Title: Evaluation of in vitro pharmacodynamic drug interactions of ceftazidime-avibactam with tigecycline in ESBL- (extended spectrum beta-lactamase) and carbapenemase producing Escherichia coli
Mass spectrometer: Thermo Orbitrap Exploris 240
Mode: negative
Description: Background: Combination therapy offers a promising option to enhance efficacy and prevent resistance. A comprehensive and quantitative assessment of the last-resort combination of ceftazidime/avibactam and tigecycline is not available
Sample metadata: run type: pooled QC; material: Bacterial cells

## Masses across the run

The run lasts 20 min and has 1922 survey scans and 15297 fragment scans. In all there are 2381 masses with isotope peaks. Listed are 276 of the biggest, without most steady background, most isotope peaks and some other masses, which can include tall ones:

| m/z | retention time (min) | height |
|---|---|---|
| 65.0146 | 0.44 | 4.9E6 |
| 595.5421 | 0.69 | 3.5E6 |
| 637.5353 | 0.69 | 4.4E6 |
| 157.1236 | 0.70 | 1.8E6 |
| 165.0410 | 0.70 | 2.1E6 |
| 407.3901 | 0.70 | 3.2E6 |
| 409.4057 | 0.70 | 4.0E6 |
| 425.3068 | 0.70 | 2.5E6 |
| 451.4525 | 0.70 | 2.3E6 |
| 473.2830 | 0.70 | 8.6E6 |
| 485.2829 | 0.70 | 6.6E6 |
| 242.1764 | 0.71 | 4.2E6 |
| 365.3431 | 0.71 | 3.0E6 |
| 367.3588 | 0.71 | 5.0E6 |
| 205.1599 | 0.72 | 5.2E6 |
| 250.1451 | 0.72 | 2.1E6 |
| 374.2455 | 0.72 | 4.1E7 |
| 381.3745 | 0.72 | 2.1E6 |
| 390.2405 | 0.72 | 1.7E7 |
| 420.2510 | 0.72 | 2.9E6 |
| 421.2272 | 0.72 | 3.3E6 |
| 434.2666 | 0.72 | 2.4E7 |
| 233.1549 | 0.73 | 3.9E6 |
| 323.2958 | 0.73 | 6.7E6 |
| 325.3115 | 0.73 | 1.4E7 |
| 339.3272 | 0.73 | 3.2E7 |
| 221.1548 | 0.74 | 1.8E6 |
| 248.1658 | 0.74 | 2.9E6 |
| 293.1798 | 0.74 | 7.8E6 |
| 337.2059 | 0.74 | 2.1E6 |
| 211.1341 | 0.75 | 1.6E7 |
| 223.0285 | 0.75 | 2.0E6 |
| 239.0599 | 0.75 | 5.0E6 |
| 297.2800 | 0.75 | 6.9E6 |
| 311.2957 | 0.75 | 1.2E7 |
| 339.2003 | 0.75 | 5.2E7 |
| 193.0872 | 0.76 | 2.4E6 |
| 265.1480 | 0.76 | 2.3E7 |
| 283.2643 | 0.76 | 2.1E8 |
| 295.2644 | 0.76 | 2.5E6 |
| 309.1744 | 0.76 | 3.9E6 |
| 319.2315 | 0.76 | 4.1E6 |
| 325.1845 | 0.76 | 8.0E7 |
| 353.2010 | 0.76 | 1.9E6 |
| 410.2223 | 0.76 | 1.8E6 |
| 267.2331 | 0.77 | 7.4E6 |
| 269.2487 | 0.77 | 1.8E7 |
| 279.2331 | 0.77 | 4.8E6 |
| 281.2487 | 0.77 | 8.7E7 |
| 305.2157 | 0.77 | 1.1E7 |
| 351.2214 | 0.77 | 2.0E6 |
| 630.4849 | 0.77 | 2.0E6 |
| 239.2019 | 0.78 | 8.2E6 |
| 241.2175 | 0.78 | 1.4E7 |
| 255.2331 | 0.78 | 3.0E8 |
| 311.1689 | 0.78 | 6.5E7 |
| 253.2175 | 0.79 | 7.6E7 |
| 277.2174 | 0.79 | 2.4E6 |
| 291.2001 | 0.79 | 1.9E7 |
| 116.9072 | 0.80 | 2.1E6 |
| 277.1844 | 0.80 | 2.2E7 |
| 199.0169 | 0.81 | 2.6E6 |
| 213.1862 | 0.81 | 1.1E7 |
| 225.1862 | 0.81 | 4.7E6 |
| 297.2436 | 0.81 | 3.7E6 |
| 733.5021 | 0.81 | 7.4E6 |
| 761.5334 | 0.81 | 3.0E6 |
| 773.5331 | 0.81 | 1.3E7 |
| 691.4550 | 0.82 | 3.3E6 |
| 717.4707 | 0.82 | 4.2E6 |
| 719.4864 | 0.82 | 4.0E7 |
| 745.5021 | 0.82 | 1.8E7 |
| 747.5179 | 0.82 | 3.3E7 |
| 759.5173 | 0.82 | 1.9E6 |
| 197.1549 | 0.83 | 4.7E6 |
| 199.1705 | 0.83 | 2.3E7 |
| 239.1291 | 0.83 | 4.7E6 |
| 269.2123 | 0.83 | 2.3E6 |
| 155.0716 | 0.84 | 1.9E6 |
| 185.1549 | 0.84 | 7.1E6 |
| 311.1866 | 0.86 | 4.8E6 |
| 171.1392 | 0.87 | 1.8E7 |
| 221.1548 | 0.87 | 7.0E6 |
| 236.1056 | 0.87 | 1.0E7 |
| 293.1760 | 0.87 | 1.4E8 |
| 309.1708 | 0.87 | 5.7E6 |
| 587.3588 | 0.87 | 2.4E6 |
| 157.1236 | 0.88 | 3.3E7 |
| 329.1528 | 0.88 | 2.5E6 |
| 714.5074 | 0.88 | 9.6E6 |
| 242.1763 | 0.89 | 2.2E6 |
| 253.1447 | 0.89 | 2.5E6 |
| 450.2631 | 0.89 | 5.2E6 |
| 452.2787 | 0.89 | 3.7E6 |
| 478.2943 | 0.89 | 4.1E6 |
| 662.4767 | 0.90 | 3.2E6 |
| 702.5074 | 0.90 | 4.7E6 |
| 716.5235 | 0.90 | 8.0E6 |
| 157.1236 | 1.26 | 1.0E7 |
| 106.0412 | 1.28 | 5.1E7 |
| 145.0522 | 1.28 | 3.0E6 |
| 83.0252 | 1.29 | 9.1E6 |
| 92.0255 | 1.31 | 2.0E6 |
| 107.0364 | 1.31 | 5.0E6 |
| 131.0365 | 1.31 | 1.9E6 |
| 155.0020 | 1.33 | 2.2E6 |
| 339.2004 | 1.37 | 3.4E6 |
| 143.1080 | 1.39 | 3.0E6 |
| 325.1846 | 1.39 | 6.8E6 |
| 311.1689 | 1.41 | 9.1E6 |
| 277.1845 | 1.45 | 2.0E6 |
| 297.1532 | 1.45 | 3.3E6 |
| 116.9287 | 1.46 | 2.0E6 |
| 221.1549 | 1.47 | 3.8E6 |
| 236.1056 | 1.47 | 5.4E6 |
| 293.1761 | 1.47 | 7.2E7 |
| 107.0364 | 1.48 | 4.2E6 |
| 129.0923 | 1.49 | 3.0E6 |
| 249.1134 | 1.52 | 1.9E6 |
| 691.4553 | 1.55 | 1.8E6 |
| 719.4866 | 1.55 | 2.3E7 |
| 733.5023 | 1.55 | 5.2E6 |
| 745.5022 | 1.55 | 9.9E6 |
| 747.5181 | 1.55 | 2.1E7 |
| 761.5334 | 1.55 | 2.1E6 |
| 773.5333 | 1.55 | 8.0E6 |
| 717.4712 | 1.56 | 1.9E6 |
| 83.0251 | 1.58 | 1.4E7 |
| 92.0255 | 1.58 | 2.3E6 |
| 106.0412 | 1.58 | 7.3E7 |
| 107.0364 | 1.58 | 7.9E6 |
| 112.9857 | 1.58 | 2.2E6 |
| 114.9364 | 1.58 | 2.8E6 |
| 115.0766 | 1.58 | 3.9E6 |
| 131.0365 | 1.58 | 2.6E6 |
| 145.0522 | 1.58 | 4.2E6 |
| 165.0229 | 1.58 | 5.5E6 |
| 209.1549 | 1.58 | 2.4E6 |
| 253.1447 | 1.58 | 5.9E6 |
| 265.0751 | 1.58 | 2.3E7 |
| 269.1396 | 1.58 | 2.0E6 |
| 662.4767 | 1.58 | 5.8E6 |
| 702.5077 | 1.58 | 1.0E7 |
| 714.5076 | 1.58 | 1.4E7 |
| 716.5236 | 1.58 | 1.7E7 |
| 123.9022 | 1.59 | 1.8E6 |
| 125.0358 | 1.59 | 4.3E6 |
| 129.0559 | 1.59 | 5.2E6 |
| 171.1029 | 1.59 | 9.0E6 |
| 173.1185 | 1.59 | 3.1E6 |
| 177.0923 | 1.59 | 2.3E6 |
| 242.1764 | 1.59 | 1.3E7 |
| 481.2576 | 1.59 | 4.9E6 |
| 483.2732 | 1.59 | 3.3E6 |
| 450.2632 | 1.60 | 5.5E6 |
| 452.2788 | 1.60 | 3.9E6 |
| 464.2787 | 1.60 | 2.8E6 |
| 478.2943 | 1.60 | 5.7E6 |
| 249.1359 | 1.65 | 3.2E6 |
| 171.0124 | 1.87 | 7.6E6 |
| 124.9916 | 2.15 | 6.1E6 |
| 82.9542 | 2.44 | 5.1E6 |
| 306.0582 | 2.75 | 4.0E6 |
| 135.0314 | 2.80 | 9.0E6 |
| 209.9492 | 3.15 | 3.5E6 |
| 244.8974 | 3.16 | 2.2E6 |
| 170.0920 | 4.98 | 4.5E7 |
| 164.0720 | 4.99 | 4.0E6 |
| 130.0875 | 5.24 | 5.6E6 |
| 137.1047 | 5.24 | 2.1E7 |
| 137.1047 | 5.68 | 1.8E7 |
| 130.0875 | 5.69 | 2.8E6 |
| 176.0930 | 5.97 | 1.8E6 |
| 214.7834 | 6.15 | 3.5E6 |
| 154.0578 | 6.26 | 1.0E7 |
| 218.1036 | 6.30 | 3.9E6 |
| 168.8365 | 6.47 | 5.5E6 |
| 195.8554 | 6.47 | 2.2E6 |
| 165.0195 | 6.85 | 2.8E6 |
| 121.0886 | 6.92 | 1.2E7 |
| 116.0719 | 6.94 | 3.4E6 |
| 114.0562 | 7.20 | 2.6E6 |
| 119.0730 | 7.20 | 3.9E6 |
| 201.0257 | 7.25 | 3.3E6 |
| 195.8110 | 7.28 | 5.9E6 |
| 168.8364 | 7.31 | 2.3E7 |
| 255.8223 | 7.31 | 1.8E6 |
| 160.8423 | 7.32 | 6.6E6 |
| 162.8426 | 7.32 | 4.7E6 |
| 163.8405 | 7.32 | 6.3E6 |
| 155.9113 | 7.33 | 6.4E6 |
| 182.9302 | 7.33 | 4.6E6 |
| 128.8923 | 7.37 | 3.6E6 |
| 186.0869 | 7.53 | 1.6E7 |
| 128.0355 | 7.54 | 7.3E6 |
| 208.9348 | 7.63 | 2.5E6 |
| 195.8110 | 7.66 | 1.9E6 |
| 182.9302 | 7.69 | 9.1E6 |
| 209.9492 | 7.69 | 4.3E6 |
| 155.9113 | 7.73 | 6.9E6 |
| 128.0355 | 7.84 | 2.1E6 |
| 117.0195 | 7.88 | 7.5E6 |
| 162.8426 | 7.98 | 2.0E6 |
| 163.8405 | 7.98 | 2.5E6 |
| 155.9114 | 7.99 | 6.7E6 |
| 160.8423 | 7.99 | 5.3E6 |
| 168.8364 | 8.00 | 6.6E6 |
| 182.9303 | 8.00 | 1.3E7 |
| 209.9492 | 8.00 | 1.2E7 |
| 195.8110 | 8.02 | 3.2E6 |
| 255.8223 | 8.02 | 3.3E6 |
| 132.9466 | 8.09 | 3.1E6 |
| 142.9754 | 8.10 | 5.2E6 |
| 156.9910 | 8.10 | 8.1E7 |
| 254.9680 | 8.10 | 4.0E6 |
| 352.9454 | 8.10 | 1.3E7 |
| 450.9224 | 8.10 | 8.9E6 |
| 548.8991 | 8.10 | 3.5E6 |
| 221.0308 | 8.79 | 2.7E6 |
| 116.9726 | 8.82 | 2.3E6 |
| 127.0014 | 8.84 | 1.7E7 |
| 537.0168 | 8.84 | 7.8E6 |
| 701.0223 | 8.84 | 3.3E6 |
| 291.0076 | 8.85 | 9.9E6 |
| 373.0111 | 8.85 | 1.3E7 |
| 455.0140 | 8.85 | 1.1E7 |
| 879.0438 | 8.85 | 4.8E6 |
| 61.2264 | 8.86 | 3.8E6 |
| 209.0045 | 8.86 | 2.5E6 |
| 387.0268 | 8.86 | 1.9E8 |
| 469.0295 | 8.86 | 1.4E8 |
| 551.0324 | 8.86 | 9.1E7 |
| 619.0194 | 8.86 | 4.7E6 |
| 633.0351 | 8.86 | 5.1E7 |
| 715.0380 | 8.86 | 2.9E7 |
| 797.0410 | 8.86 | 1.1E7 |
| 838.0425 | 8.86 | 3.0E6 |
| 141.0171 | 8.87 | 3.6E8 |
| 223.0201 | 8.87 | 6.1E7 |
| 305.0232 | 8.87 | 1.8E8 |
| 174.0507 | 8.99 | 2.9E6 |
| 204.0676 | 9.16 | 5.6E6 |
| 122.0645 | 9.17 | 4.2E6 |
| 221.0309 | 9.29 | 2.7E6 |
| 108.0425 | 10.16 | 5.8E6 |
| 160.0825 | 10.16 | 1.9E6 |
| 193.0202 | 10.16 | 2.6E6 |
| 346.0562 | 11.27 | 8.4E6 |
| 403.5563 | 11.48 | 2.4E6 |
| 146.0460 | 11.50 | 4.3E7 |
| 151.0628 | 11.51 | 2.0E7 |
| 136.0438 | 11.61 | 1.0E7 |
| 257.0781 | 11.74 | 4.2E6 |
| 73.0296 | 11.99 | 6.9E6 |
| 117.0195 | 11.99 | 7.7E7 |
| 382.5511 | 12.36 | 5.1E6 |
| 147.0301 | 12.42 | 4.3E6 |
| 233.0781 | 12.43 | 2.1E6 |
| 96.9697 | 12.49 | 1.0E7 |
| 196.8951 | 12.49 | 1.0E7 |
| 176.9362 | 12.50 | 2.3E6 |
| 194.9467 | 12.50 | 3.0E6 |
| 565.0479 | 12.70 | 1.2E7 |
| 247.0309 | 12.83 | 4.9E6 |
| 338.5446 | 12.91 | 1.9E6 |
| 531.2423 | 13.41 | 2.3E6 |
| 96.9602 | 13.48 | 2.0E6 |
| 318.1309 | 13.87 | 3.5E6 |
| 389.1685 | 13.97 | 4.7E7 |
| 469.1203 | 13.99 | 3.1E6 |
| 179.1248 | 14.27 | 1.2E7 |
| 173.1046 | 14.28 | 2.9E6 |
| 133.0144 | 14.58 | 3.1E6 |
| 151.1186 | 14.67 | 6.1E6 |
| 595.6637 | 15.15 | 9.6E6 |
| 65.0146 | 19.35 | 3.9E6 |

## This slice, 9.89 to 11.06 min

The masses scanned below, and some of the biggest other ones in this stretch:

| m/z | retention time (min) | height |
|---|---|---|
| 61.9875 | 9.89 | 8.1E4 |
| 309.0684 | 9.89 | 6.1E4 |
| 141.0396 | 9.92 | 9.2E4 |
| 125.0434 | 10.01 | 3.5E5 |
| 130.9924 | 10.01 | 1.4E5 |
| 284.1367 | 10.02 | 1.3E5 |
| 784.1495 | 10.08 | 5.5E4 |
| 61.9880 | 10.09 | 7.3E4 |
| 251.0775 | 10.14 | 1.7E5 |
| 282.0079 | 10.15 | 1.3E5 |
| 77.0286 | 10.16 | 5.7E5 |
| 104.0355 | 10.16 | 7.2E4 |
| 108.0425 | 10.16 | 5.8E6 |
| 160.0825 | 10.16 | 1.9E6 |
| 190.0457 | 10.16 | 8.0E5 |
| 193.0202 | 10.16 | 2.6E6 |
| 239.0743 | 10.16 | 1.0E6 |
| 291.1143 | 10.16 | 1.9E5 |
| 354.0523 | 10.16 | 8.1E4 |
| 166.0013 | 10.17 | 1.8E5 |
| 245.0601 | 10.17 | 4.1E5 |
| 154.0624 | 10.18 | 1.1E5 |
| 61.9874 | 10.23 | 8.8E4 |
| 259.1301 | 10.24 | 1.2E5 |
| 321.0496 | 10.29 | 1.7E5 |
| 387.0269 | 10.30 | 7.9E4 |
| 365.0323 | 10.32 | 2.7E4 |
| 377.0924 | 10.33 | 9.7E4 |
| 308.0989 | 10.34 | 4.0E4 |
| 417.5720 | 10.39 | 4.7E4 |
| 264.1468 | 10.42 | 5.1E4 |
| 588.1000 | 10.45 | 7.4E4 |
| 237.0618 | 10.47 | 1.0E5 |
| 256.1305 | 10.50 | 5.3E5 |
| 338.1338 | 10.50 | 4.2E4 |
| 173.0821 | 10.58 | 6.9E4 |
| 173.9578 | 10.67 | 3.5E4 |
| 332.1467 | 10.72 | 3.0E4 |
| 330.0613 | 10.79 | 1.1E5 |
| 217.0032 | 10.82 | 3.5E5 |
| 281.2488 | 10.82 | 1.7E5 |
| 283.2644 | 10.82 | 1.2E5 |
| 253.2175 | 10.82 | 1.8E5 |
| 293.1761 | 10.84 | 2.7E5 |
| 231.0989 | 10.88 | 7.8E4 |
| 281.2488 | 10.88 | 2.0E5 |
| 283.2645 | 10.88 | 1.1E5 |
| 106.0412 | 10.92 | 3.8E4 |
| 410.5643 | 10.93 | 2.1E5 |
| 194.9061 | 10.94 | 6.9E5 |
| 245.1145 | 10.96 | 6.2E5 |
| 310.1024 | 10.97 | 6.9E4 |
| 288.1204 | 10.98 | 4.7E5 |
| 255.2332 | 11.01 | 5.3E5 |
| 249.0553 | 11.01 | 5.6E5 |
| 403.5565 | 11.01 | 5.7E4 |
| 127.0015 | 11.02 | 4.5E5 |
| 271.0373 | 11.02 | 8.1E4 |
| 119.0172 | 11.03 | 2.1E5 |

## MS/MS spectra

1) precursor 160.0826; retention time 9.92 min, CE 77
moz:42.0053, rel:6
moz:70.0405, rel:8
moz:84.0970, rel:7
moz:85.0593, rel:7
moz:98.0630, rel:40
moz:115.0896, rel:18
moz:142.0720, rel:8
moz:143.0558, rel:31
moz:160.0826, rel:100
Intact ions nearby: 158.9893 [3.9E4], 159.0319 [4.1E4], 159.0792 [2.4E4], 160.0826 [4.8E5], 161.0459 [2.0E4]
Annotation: Precursor loses NH3 to 143.0558, H2O to 142.0720.

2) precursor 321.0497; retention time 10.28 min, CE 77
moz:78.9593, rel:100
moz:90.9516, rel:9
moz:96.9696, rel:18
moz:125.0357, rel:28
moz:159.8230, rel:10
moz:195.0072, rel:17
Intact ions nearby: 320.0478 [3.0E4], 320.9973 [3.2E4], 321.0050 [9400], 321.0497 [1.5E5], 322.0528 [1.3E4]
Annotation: [M-H]- of C10H15N2O8P; best candidate, uncertain: Thymidine 5'-monophosphate, Cc1cn(C2CC(O)C(COP(=O)(O)O)O2)c(=O)nc1O. Estimated probability 0.64. Class: Pyrimidine nucleotides.
Possible structures for C10H15N2O8P [M-H]- (probability): 0.64 Thymidine 5'-monophosphate, Cc1cn(C2CC(O)C(COP(=O)(O)O)O2)c(=O)nc1O; 0.36 other
Assigned peaks: 78.9593 = O3P-; 96.9696 = H2O4P-; 125.0357 = C5H5N2O2-; 195.0072 = C5H8O6P-

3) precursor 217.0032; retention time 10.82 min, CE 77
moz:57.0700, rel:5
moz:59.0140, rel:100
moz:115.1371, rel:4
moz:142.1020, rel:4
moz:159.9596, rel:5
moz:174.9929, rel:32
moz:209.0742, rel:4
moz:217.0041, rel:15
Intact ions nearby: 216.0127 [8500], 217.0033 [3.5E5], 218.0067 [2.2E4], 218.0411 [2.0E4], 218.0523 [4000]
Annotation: Ranked ion formulas (unconfirmed): C4H11O6P2-, score 0.18. Precursor loses C2H2O to 174.9929.

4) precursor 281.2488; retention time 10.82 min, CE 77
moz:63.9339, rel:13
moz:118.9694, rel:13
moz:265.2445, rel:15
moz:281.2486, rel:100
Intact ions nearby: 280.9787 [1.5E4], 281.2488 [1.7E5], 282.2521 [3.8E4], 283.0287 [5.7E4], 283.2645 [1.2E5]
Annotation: Composition C18H33O2-; not identified further.

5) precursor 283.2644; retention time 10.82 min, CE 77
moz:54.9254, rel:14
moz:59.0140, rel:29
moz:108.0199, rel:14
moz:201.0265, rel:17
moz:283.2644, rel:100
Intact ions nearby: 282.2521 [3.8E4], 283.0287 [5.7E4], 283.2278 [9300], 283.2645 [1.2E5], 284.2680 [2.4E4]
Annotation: Ion C18H35O2-, likely [M-H]- of C18H36O2; structure open.

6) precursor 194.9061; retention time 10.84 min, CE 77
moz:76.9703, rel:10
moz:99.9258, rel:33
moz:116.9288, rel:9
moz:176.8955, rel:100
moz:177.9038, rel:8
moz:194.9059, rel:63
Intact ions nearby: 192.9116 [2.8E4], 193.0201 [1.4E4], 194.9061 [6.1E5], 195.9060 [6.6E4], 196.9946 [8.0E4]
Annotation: Reads as inorganic or metal-containing ion. Estimated probability 0.80.

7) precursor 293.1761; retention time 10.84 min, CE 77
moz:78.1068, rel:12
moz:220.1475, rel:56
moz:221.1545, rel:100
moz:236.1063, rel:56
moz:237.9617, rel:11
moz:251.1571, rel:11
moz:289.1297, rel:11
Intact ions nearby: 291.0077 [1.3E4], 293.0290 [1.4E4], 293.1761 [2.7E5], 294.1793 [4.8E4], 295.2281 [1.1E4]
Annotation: Ranked ion formulas (unconfirmed): C17H25O4-, score 0.86.

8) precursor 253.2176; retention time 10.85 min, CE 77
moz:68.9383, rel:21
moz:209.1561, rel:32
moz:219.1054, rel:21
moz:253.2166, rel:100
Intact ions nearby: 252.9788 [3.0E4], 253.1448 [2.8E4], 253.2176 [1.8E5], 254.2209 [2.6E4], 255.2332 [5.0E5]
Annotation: Composition C16H29O2-; not identified further. A better scan would help confirm this.

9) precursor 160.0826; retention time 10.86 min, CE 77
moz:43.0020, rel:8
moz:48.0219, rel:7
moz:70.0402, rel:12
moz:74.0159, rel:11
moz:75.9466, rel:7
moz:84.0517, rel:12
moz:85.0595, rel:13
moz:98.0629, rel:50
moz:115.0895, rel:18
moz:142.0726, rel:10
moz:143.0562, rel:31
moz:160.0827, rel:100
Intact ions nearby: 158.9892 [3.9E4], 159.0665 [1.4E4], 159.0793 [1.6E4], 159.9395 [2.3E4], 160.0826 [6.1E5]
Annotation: Precursor loses NH3 to 143.0562, H2O to 142.0726.

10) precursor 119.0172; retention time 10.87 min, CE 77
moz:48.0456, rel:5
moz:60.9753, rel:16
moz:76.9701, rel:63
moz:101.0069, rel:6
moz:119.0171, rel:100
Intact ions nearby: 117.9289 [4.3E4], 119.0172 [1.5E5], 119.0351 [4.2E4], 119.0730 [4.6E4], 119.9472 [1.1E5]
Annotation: Best ion formula, uncertain: C4H7O2S-. Estimated probability 0.51.
Assigned peaks: 60.9753 = CHOS-; 76.9701 = CHO2S-; 101.0069 = C4H5OS-; 119.0171 = precursor

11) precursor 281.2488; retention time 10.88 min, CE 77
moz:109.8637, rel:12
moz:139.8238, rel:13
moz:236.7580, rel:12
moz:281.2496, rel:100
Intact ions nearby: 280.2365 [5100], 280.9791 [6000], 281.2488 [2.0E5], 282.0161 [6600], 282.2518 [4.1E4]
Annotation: Composition C18H33O2-; not identified further.

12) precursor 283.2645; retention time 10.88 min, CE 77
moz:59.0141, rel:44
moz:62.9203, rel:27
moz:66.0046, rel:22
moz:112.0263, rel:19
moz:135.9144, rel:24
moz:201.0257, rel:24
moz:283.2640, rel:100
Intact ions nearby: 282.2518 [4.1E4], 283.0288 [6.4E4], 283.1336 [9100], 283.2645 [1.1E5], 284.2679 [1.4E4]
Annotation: Ion C18H35O2-, likely [M-H]- of C18H36O2; structure open.

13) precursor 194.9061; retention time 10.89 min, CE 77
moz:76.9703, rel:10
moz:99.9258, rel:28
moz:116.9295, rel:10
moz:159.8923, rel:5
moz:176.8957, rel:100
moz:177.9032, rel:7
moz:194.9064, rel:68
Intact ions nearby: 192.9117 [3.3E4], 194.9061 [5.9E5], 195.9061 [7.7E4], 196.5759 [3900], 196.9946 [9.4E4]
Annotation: Reads as inorganic or metal-containing ion. Estimated probability 0.80.

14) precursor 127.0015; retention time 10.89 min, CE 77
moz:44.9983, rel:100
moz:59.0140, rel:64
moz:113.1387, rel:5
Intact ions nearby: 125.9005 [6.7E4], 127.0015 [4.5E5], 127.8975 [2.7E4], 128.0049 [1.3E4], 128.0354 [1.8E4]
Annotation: Likely salt cluster ion: C3H4O4Na-. A better scan would help confirm this. Estimated probability 0.95.

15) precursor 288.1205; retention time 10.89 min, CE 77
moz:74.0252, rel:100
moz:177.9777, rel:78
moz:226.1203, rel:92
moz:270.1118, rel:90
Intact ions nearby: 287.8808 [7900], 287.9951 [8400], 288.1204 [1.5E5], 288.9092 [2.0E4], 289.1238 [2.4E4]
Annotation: Best ion formula, uncertain: C11H18N3O6-. Estimated probability 0.89.
Assigned peaks: 74.0252 = C2H4NO2-; 226.1203 = C10H16N3O3-

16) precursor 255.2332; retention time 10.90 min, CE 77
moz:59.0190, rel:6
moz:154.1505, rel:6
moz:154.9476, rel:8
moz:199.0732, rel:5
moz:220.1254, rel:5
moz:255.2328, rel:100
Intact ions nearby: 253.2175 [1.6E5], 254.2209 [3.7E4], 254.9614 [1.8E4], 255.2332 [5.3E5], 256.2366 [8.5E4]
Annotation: Composition C16H31O2-; not identified further.

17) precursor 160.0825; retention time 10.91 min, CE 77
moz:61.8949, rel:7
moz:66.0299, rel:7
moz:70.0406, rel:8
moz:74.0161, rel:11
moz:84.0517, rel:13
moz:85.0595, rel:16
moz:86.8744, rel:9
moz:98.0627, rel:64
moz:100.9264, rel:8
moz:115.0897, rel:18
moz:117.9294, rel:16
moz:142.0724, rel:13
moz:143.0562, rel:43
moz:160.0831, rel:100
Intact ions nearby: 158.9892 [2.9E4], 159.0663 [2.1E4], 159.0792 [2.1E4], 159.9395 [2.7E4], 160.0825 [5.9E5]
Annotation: Precursor loses NH3 to 143.0562, H2O to 142.0724.

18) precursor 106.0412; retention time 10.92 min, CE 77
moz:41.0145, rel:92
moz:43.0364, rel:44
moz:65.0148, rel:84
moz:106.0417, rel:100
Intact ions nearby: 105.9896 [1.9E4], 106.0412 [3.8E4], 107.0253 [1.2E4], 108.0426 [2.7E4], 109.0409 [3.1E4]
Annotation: Ion C5H4N3-, likely [M-H]- of C5H5N3; structure open. Estimated probability 0.89.
Assigned peaks: 65.0148 = C3HN2-; 106.0417 = precursor

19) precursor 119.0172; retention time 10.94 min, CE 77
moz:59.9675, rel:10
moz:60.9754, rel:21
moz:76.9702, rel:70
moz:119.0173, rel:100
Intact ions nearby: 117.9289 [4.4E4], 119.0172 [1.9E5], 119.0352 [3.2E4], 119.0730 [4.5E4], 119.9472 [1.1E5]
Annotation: Best ion formula, uncertain: C4H7O2S-. Estimated probability 0.51. Class: Sulfonyls.
Assigned peaks: 60.9754 = CHOS-; 76.9702 = CHO2S-; 119.0173 = precursor

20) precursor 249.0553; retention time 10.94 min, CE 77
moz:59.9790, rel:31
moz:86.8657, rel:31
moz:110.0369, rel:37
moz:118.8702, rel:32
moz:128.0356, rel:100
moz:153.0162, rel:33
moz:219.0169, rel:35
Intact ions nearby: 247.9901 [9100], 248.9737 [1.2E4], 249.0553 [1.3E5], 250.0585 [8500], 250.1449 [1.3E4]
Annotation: [M-H]- of C8H14N2O5S; best candidate, uncertain: gamma-Glutamylcysteine, NC(CCC(=O)NC(CS)C(=O)O)C(=O)O. Estimated probability 0.59. Class: Carboxylic acids and derivatives.
Possible structures for C8H14N2O5S [M-H]- (probability): 0.59 gamma-Glutamylcysteine, NC(CCC(=O)NC(CS)C(=O)O)C(=O)O; 0.09 Cys-Glu, NC(CS)C(=O)NC(CCC(=O)O)C(=O)O; 0.08 glutamylcysteine, NC(CCC(=O)O)C(=O)NC(CS)C(=O)O; 0.24 other
Assigned peaks: 110.0369 = C6H6O2-•; 128.0356 = C5H6NO3-

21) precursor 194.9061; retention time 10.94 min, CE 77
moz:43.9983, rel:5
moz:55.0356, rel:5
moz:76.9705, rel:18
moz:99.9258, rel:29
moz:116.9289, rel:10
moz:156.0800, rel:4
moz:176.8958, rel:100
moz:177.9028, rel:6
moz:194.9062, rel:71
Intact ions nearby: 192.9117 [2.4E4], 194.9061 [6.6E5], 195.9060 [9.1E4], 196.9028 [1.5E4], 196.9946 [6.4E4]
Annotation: Reads as inorganic or metal-containing ion. Estimated probability 0.80.

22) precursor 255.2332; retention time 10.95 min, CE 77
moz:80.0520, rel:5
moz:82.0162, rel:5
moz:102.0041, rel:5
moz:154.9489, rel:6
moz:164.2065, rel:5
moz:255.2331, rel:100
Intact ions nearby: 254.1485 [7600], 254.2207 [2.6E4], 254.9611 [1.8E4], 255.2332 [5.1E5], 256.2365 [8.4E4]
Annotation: Composition C16H31O2-; not identified further.

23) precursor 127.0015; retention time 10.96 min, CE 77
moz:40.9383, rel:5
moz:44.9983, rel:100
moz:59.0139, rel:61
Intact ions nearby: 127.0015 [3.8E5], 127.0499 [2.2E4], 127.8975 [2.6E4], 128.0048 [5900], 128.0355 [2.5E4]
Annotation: Likely salt cluster ion: C3H4O4Na-. A better scan would help confirm this. Estimated probability 0.95.

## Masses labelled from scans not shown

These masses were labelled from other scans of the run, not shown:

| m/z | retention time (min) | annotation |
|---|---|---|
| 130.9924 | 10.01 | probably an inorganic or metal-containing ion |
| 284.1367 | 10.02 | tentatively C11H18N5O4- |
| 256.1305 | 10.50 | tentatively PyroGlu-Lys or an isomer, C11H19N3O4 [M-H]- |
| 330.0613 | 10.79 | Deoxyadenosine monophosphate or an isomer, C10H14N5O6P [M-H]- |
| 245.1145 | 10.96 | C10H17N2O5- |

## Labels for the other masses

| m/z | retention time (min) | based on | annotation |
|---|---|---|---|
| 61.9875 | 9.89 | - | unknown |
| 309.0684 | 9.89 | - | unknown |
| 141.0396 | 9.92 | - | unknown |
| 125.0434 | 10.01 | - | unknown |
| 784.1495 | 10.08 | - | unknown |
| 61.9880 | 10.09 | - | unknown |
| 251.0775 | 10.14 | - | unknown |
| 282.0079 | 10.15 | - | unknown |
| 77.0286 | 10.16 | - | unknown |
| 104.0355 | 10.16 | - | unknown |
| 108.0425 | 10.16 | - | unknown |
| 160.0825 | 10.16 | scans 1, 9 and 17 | unknown |
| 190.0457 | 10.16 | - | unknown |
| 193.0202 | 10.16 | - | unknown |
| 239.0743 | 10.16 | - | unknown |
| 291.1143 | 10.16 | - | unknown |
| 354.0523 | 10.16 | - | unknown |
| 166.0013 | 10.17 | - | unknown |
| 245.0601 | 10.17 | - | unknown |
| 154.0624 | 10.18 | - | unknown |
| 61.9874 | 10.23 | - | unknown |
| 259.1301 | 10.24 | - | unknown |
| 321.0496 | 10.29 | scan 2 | tentatively Thymidine 5'-monophosphate, C10H15N2O8P [M-H]- |
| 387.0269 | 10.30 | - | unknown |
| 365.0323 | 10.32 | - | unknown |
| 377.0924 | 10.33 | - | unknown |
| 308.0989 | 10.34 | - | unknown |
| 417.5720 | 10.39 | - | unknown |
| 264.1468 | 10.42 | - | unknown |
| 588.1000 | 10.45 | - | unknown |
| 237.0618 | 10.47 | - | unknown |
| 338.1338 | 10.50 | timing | probably [M-H+CH3COONa]- of the molecule that gives 256.1305 (tentatively PyroGlu-Lys or an isomer) |
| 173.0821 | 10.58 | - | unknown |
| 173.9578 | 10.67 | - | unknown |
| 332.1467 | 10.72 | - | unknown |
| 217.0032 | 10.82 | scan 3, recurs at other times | unknown (perhaps background, or a peak's tail) |
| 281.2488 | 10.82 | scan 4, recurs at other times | probably C18H33O2- (perhaps background, or a peak's tail) |
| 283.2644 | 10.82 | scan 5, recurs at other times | probably C18H36O2 [M-H]- (perhaps background, or a peak's tail) |
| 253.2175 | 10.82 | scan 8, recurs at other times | probably C16H29O2- (perhaps background, or a peak's tail) |
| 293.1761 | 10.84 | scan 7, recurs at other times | unknown (perhaps background, or a peak's tail) |
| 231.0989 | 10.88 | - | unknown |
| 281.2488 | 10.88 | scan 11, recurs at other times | probably C18H33O2- (perhaps background, or a peak's tail) |
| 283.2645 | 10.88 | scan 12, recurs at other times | probably C18H36O2 [M-H]- (perhaps background, or a peak's tail) |
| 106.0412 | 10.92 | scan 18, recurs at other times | probably C5H5N3 [M-H]- (perhaps background, or a peak's tail) |
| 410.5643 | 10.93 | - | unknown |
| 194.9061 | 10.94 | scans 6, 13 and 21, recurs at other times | probably an inorganic or metal-containing ion (perhaps background, or a peak's tail) |
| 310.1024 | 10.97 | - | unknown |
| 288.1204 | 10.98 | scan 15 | tentatively C11H18N3O6- |
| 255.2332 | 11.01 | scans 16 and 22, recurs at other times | probably C16H31O2- (perhaps background, or a peak's tail) |
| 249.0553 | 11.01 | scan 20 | tentatively gamma-Glutamylcysteine, C8H14N2O5S [M-H]- |
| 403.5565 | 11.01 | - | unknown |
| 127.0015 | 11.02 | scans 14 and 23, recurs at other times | probably a salt cluster ion (perhaps background, or a peak's tail) |
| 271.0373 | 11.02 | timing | probably [M+Na-2H]- of the molecule that gives 249.0553 (tentatively gamma-Glutamylcysteine) |
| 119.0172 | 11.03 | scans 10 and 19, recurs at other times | tentatively C4H7O2S- (perhaps background, or a peak's tail) |

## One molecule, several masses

- At 10.50 min, 2 masses probably come from one molecule, tentatively PyroGlu-Lys or an isomer (C11H19N3O4): 256.1305 [M-H]- and 338.1338 [M-H+CH3COONa]-.
- At 11.01 min, 2 masses probably come from one molecule, tentatively gamma-Glutamylcysteine (C8H14N2O5S): 249.0553 [M-H]- and 271.0373 [M+Na-2H]-.